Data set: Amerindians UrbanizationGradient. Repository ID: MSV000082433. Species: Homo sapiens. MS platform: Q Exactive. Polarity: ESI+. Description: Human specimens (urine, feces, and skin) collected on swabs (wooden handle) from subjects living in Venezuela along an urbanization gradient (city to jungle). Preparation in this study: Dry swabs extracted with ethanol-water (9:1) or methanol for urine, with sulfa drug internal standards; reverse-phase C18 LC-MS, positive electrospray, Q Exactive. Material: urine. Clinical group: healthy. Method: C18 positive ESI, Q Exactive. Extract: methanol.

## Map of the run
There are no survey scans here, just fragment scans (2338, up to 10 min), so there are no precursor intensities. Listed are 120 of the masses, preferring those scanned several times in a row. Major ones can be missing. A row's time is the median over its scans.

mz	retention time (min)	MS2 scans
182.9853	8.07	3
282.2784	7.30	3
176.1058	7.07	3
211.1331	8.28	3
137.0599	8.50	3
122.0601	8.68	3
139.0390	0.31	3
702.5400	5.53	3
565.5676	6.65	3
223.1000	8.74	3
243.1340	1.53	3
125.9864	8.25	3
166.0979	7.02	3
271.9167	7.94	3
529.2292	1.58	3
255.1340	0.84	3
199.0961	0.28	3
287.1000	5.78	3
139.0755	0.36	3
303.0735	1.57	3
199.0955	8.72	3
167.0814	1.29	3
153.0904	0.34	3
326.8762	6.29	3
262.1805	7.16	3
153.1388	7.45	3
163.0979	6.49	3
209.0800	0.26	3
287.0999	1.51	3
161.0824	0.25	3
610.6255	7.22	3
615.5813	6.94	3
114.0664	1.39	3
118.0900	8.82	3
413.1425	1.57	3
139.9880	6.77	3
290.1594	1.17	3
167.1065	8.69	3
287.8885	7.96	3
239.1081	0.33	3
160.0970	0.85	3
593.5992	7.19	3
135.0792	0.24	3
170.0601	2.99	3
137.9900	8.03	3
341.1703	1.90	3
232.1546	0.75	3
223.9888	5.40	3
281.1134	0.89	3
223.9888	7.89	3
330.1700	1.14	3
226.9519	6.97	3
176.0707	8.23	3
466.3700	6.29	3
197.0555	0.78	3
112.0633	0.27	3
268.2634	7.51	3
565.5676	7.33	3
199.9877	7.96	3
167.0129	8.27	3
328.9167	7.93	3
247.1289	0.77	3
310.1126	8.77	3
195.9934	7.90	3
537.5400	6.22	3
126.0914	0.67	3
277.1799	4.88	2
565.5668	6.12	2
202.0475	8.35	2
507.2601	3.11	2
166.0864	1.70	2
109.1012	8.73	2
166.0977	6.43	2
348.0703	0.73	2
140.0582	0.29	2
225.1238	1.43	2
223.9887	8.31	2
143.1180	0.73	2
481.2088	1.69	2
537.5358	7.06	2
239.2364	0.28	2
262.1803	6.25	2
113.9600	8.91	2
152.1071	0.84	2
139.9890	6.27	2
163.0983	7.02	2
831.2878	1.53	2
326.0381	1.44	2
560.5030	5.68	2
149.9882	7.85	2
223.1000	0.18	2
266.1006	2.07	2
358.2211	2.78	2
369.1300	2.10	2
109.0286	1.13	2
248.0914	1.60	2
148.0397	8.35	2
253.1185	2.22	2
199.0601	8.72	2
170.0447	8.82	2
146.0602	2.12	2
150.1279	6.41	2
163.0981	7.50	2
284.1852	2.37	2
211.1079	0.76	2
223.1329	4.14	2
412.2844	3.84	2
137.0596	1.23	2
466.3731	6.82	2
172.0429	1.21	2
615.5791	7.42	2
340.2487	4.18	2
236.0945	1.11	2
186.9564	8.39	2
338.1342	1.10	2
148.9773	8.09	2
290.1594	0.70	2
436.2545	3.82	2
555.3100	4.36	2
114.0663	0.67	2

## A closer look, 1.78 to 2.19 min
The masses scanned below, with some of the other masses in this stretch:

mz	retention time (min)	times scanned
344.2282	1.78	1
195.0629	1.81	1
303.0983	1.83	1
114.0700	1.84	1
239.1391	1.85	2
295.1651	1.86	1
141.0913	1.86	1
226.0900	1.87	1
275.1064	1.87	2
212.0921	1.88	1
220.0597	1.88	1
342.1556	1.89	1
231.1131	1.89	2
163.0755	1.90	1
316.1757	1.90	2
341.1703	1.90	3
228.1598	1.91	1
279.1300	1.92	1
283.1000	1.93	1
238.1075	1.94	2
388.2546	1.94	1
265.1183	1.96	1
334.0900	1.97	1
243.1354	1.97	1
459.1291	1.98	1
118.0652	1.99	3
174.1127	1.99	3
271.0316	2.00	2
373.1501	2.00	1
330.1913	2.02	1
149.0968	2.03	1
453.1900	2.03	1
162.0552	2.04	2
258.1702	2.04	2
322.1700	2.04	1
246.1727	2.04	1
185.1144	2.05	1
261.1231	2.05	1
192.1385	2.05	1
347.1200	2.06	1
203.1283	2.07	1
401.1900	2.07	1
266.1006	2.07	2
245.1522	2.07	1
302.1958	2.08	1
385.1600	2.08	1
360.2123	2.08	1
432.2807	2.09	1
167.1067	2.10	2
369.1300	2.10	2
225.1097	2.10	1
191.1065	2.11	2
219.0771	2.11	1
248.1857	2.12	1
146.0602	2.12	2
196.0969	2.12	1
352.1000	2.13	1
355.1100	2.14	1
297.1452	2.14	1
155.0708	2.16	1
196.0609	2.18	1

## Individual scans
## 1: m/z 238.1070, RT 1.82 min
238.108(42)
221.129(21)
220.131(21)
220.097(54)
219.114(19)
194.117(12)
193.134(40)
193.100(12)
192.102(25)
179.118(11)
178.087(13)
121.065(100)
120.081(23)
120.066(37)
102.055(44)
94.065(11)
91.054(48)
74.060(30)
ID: Ion C12H16NO4+, likely [M+H]+ of C12H15NO4; structure open. (p = 0.80).
Fragment ions: 238.108 = C12H16NO4+ (precursor); 220.097 = C12H14NO3+ loss of H2O; 194.117 = C11H16NO2+ loss of CO2; 192.102 = C11H14NO2+ loss of CH2O2; 178.087 = C10H12NO2+ loss of C2H4O2; 121.065 = C8H9O+ loss of C4H7NO3; 120.081 = C8H10N+ loss of C4H6O4; 120.066 = C4H10NO3+ loss of C8H6O; 102.055 = C4H8NO2+ loss of C8H8O2; 94.065 = C6H8N+ loss of C6H8O4; 91.054 = C7H7+ loss of C5H9NO4; 74.060 = C3H8NO+ loss of C9H8O3
Structure candidates for C12H15NO4 [M+H]+, most likely first: phenylacetylthreonine, CC(O)C(NC(=O)Cc1ccccc1)C(=O)O (0.14); none of these (0.86)

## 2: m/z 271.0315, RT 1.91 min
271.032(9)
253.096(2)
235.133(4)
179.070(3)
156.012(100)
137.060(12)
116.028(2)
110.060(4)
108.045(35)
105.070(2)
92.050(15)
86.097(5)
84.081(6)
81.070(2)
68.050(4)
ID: [M+H]+ of C9H10N4O2S2, probably sulfamethizole, Cc1nnc(NS(=O)(=O)c2ccc(N)cc2)s1. (p = 0.89). Likely class: Benzene and substituted derivatives.
Fragment ions: 271.032 = C9H11N4O2S2+ (precursor); 156.012 = C6H6NO2S+ (*S(=O)(=O)c1ccc(N)cc1); 110.060 = C6H8NO+ loss of C3H3N3OS2; 108.045 = C6H6NO+ loss of C3H5N3OS2; 92.050 = C6H6N+ (*c1ccc(N)cc1)
Structure candidates for C9H10N4O2S2 [M+H]+, most likely first: sulfamethizole, Cc1nnc(NS(=O)(=O)c2ccc(N)cc2)s1 (0.89); none of these (0.11)

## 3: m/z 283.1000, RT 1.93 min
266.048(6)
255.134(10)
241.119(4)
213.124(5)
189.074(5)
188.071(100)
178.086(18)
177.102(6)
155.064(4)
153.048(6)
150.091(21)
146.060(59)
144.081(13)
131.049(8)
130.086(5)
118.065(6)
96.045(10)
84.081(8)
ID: Reads as calcium adduct ion (CaC8H23N2O4S+). (p = 0.53)

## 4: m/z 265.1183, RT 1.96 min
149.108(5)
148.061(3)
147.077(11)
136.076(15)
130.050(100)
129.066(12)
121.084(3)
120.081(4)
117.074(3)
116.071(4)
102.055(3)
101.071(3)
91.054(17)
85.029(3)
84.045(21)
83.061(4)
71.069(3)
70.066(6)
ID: C13H16N2O4, seen as [M+H]+. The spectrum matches Phenylacetylglutamine, NC(=O)CCC(NC(=O)Cc1ccccc1)C(=O)O (MSI level 2). Isomers are not excluded. Compound class: Organic acids and derivatives / Carboxylic acids and derivatives.
Fragment ions: 147.077 = C5H11N2O3+ (*NC(CCC(N)=O)C(=O)O); 136.076 = C8H10NO+ (*NC(=O)Cc1ccccc1); 130.050 = C5H8NO3+ (*C(CCC(N)=O)C(=O)O); 129.066 = C5H9N2O2+ loss of C8H8O2; 102.055 = C4H8NO2+ loss of C9H9NO2; 101.071 = C4H9N2O+ loss of C9H8O3; 91.054 = C7H7+ benzyl/tropylium; 84.045 = C4H6NO+ loss of C9H11NO3; 83.061 = C4H7N2+ loss of C9H10O4

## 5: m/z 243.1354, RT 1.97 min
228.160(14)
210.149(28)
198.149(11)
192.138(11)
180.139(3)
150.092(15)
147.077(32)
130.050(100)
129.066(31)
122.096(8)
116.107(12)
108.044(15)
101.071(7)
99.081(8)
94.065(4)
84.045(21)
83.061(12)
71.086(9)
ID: Ion C11H19N2O4+, likely [M+H]+ of C11H18N2O4; structure open. (p = 0.84). Likely class: Carboxylic acids and derivatives.
Fragment ions: 150.092 = C9H12NO+ loss of C2H7NO3; 147.077 = C5H11N2O3+ loss of C6H8O; 130.050 = C5H8NO3+ loss of C6H11NO; 129.066 = C5H9N2O2+ loss of C6H10O2; 122.096 = C8H12N+ loss of C3H7NO4; 116.107 = C6H14NO+ loss of C5H5NO3; 108.044 = C6H6NO+ loss of C5H13NO3; 101.071 = C4H9N2O+ loss of C7H10O3; 99.081 = C6H11O+ loss of C5H8N2O3; 84.045 = C4H6NO+ loss of C7H13NO3; 83.061 = C4H7N2+ loss of C7H12O4; 71.086 = C5H11+ loss of C6H8N2O4

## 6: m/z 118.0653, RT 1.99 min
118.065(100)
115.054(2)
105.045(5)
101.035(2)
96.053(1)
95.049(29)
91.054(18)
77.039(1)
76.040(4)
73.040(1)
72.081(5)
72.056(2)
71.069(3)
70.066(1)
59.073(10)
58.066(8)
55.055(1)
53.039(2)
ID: Ion formula C8H8N+; adduct and structure open.

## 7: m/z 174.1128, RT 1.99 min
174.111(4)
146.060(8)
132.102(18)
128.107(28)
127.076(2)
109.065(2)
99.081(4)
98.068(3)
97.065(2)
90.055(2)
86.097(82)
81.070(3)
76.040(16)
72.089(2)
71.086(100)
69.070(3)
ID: Ion C8H16NO3+, likely [M+H]+ of C8H15NO3; structure open. (p = 0.96). Likely class: Carboxylic acids and derivatives.
Fragment ions: 174.111 = C8H16NO3+ (precursor); 132.102 = C6H14NO2+ loss of C2H2O; 128.107 = C7H14NO+ loss of CH2O2; 86.097 = C5H12N+ loss of C3H4O3; 76.040 = C2H6NO2+ loss of C6H10O; 71.086 = C5H11+ loss of C3H5NO3
Structure candidates for C8H15NO3 [M+H]+, most likely first: N-acetyl-d-norleucine, CCCCC(NC(C)=O)C(=O)O (0.07); N-acetyl-l-leucine, CC(=O)NC(CC(C)C)C(=O)O (0.04); none of these (0.89)

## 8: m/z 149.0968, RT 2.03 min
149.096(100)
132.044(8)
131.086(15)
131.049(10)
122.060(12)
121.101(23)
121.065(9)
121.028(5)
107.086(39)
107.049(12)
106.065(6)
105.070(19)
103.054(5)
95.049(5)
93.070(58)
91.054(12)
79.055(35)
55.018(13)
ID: Ion formula C10H13O+; adduct and structure open. (p = 1.00).
Fragment ions: 149.096 = C10H13O+ (precursor); 131.086 = C10H11+ loss of H2O; 121.101 = C9H13+ loss of CO; 121.065 = C8H9O+ loss of C2H4; 107.086 = C8H11+ loss of C2H2O; 107.049 = C7H7O+ loss of C3H6; 105.070 = C8H9+ loss of C2H4O; 103.054 = C8H7+ loss of C2H6O; 95.049 = C6H7O+ loss of C4H6; 93.070 = C7H9+ loss of C3H4O; 91.054 = C7H7+ loss of C3H6O; 79.055 = C6H7+ loss of C4H6O; 55.018 = C3H3O+ loss of C7H10

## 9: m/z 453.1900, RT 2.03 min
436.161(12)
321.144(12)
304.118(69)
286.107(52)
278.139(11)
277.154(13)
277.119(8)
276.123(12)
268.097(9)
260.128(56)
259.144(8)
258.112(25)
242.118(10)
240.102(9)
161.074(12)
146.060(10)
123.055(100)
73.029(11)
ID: Ranked ion formulas (unconfirmed): C18H33N2O9S+ 0.59; C21H29N2O9+ 0.18; C22H33N2O4S2+ 0.11. Under C18H33N2O9S+: assigned ions: 321.144 C16H21N2O5+, 304.118 C16H18NO5+, 286.107 C16H16NO4+, 278.139 C15H20NO4+, 277.154 C15H21N2O3+, 276.123 C15H18NO4+, 260.128 C15H18NO3+, 259.144 C15H19N2O2+, 258.112 C15H16NO3+, 242.118 C15H16NO2+, 240.102 C15H14NO2+, 161.074 C6H13N2OS+, 146.060 C9H8NO+, 123.055 C6H7N2O+, 73.029 C3H5O2+.

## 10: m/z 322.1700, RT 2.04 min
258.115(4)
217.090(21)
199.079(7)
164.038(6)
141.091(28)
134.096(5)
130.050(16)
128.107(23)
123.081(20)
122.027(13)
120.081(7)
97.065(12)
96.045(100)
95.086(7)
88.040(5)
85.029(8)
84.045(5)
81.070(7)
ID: By mass alone: 130.050 C5H8NO3+, 120.081 C8H10N+, 95.086 C7H11+, 85.029 C4H5O2+, 84.045 C4H6NO+, 81.070 C6H9+. Ranked ion formulas (unconfirmed): C14H28NO5S+ 0.18.

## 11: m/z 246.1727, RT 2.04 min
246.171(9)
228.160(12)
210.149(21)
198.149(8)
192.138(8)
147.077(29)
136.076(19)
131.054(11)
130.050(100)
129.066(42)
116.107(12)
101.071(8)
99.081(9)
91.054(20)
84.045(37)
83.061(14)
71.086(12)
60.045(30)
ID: By mass alone: 83.061 C4H7N2+, 71.086 C5H11+.

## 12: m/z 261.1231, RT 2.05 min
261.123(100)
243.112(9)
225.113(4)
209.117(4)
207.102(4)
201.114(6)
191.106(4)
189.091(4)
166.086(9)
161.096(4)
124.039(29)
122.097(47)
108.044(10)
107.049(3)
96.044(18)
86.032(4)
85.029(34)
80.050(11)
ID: Ion formula C14H17N2O3+; adduct and structure open. (p = 0.99).
Fragment ions: 261.123 = C14H17N2O3+ (precursor); 243.112 = C14H15N2O2+ loss of H2O; 207.102 = C12H15O3+ loss of C2H2N2; 191.106 = C12H15O2+ loss of C2H2N2O; 189.091 = C12H13O2+ loss of C2H4N2O; 166.086 = C9H12NO2+ loss of C5H5NO; 161.096 = C11H13O+ loss of C3H4N2O2; 124.039 = C6H6NO2+ loss of C8H11NO; 122.097 = C8H12N+ loss of C6H5NO3; 108.044 = C6H6NO+ loss of C8H11NO2; 107.049 = C7H7O+ loss of C7H10N2O2; 96.044 = C5H6NO+ loss of C9H11NO2; 85.029 = C4H5O2+ loss of C10H12N2O; 80.050 = C5H6N+ loss of C9H11NO3

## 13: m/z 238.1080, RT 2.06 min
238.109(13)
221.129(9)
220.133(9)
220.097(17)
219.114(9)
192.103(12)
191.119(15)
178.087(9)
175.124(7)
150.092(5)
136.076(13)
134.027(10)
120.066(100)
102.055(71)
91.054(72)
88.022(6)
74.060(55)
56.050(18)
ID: C12H15NO4, [M+H]+: CC(O)C(NC(=O)Cc1ccccc1)C(=O)O or an isomer (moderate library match).
Fragment ions: 238.109 = C12H16NO4+ (precursor); 220.097 = C12H14NO3+ loss of H2O; 192.103 = C11H14NO2+ loss of CH2O2; 120.066 = C4H10NO3+ loss of C8H6O; 102.055 = C4H8NO2+ loss of C8H8O2; 91.054 = C7H7+ loss of C5H9NO4; 74.060 = C3H8NO+ loss of C9H8O3; 56.050 = C3H6N+ loss of C9H10O4

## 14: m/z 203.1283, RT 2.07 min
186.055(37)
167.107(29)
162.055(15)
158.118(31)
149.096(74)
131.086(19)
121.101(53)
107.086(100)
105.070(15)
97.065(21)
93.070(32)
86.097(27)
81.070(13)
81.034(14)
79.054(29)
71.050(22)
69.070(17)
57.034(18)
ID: Losses from the precursor: 2 H2O to 167.107, 3 H2O to 149.096. By mass alone: 86.097 C5H12N+, 81.070 C6H9+, 69.070 C5H9+, 57.034 C3H5O+. Commonly read as 86.097 (leucine or isoleucine immonium), though other structures fit.

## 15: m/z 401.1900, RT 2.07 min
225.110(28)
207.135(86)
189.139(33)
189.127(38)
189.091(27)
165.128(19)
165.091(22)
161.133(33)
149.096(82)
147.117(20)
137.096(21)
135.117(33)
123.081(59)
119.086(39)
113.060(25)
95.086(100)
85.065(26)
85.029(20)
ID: By mass alone: 161.133 C12H17+, 147.117 C11H15+, 135.117 C10H15+, 119.086 C9H11+, 95.086 C7H11+, 85.029 C4H5O2+.

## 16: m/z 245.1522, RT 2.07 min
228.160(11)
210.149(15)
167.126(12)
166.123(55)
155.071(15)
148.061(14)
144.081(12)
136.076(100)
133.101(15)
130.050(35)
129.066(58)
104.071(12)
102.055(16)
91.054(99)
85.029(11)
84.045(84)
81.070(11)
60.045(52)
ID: By mass alone: 133.101 C10H13+, 91.054 C7H7+, 85.029 C4H5O2+, 81.070 C6H9+. Commonly read as 91.054 (benzyl or tropylium), though other structures fit.

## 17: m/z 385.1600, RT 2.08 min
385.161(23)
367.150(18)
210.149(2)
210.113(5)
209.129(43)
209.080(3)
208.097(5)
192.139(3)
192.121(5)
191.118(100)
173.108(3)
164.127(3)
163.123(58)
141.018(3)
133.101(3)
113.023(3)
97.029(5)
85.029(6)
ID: Losses from the precursor: H2O to 367.150, C6H8O6 to 209.129. Ranked ion formulas (unconfirmed): C17H25N2O8+ 0.75; C16H22N6NaO4+ 0.11. The first would be C17H24N2O8 as [M+H]+. Under C17H25N2O8+: assigned ions: 367.150 C17H23N2O7+, 210.113 C11H16NO3+, 209.129 C11H17N2O2+, 208.097 C11H14NO3+, 191.118 C11H15N2O+, 163.123 C10H15N2+, 97.029 C5H5O2+, 85.029 C4H5O2+.

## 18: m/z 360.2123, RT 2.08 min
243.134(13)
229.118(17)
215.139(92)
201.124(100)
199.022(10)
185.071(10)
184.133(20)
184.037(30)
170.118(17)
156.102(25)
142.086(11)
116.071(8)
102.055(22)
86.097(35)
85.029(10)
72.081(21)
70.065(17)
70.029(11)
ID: Ion C16H30N3O6+, likely [M+H]+ of C16H29N3O6; structure open. (p = 0.99).
Fragment ions: 243.134 = C11H19N2O4+ loss of C5H11NO2; 229.118 = C10H17N2O4+ loss of C6H13NO2; 215.139 = C10H19N2O3+ loss of C6H11NO3; 201.124 = C9H17N2O3+ loss of C7H13NO3; 185.071 = C11H9N2O+; 184.133 = C10H18NO2+ loss of C6H12N2O4; 184.037 = C8H8O5+•; 170.118 = C9H16NO2+ loss of C7H14N2O4; 156.102 = C8H14NO2+; 142.086 = C7H12NO2+; 116.071 = C5H10NO2+; 102.055 = C4H8NO2+; 86.097 = C5H12N+; 85.029 = C4H5O2+; 72.081 = C4H10N+; 70.065 = C4H8N+; 70.029 = C3H4NO+

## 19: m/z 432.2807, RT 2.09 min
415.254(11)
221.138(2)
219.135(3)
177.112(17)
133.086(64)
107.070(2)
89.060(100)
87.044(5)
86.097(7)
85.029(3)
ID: [M+NH4]+ of C18H38O10, probably Nonaethylene glycol, OCCOCCOCCOCCOCCOCCOCCOCCOCCO. (p = 0.87). Likely class: Organooxygen compounds.
Fragment ions: 415.254 = C18H39O10+ loss of NH3; 177.112 = C8H17O4+ (*CCOCCOCCOCCO); 133.086 = C6H13O3+ (*CCOCCOCCO); 89.060 = C4H9O2+ (*CCOCCO); 87.044 = C4H7O2+
Structure candidates for C18H38O10 [M+NH4]+, most likely first: Nonaethylene glycol, OCCOCCOCCOCCOCCOCCOCCOCCOCCO (0.87); none of these (0.13)

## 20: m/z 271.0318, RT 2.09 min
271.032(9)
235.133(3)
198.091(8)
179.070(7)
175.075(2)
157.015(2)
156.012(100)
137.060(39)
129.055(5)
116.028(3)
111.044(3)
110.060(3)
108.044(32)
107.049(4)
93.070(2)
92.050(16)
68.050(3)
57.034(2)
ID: [M+H]+ of C9H10N4O2S2, probably sulfamethizole, Cc1nnc(NS(=O)(=O)c2ccc(N)cc2)s1. (p = 0.88). Likely class: Benzene and substituted derivatives.
Fragment ions: 271.032 = C9H11N4O2S2+ (precursor); 156.012 = C6H6NO2S+ (*S(=O)(=O)c1ccc(N)cc1); 108.044 = C6H6NO+ loss of C3H5N3OS2; 92.050 = C6H6N+ (*c1ccc(N)cc1)
Structure candidates for C9H10N4O2S2 [M+H]+, most likely first: sulfamethizole, Cc1nnc(NS(=O)(=O)c2ccc(N)cc2)s1 (0.88); none of these (0.12)

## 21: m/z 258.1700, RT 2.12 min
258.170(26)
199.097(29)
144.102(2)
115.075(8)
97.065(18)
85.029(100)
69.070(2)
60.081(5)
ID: acylcarnitine; CAR 6:1; C13H23NO4; [M+H]+.
Fragment ions: 258.170 = C13H24NO4+ (precursor); 199.097 = C10H15O4+ loss of C3H9N; 115.075 = C6H11O2+ loss of C7H13NO2; 97.065 = C6H9O+ loss of C7H15NO3; 85.029 = C4H5O2+ loss of C9H19NO2; 60.081 = C3H10N+ loss of C10H14O4

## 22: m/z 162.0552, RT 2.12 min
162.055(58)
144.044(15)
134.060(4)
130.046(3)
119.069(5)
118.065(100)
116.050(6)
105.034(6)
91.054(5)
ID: [M+H]+, C9H7NO2, O=C(O)c1c[nH]c2ccccc12, Indole-3-carboxylic acid [level 2]. (Organoheterocyclic compounds / Indoles and derivatives).
Fragment ions: 162.055 = C9H8NO2+ (precursor); 144.044 = C9H6NO+ loss of H2O; 134.060 = C8H8NO+ loss of CO; 118.065 = C8H8N+ loss of CO2; 116.050 = C8H6N+ loss of CH2O2; 91.054 = C7H7+ loss of C2HNO2

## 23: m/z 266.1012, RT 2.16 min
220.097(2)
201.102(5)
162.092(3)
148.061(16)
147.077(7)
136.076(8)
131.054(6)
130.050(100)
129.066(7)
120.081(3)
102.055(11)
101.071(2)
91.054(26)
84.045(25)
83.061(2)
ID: N-Phenylacetylglutamic acid, C13H15NO5, [M+H]+, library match (level 2). SMILES O=C(O)CCC(NC(=O)Cc1ccccc1)C(=O)O. Belongs to Organic acids and derivatives / Carboxylic acids and derivatives.
Fragment ions: 220.097 = C12H14NO3+ loss of CH2O2; 148.061 = C5H10NO4+ (*NC(CCC(=O)O)C(=O)O); 130.050 = C5H8NO3+ loss of C8H8O2; 102.055 = C4H8NO2+ loss of C9H8O3; 91.054 = C7H7+ benzyl/tropylium; 84.045 = C4H6NO+ loss of C9H10O4

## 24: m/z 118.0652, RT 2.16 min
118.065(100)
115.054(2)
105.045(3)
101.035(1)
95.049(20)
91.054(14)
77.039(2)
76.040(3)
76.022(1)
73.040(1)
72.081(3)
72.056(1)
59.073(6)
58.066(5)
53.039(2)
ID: Ion formula C8H8N+; adduct and structure open. Possibly formed in the source.

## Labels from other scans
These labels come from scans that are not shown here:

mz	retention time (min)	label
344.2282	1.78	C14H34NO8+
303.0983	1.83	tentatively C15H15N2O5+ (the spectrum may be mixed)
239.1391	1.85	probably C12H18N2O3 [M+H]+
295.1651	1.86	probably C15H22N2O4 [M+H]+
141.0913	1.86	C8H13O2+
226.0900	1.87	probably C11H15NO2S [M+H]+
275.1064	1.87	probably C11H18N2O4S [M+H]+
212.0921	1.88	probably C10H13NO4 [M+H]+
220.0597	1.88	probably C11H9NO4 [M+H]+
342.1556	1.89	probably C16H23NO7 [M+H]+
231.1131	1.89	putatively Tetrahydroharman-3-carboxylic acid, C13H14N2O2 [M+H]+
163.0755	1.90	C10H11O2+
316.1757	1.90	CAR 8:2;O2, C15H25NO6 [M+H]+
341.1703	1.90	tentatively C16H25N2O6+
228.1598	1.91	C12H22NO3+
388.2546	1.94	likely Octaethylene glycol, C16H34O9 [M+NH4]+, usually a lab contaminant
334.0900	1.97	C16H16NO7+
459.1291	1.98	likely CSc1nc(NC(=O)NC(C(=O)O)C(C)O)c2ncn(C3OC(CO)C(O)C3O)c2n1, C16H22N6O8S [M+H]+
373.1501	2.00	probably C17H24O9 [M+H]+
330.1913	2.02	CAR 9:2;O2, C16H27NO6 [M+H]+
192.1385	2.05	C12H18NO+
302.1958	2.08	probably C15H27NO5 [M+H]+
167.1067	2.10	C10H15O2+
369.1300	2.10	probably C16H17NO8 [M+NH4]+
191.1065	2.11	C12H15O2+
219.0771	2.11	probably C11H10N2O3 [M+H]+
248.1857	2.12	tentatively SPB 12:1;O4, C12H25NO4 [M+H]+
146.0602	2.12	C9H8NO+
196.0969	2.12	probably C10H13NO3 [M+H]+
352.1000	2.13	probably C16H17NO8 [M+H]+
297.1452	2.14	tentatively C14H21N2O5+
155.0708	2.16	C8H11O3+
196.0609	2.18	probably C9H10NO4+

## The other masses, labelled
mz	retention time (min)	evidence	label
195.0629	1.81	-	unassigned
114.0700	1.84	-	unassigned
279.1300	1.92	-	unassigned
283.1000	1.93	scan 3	probably a calcium adduct ion
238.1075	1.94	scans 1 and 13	tentatively CC(O)C(NC(=O)Cc1ccccc1)C(=O)O or an isomer, C12H15NO4 [M+H]+
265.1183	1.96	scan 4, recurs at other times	putatively Phenylacetylglutamine, C13H16N2O4 [M+H]+ (perhaps background, or a peak's tail)
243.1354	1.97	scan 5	probably C11H18N2O4 [M+H]+
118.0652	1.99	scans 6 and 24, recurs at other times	probably C8H8N+ (perhaps background, or a peak's tail)
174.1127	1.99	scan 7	probably C8H15NO3 [M+H]+
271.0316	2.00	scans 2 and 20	likely sulfamethizole, C9H10N4O2S2 [M+H]+, often an added standard
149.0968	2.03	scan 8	C10H13O+
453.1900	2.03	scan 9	unassigned
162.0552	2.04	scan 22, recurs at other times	putatively Indole-3-carboxylic acid, C9H7NO2 [M+H]+ (perhaps background, or a peak's tail)
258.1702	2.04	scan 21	CAR 6:1, C13H23NO4 [M+H]+
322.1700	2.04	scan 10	unassigned
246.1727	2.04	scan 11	unassigned
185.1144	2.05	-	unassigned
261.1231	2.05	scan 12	C14H17N2O3+
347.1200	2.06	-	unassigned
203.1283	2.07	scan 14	unassigned
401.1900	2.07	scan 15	unassigned
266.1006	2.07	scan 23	putatively N-Phenylacetylglutamic acid, C13H15NO5 [M+H]+
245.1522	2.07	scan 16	unassigned
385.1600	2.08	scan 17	unassigned
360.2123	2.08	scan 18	probably C16H29N3O6 [M+H]+
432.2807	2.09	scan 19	likely Nonaethylene glycol, C18H38O10 [M+NH4]+, usually a lab contaminant
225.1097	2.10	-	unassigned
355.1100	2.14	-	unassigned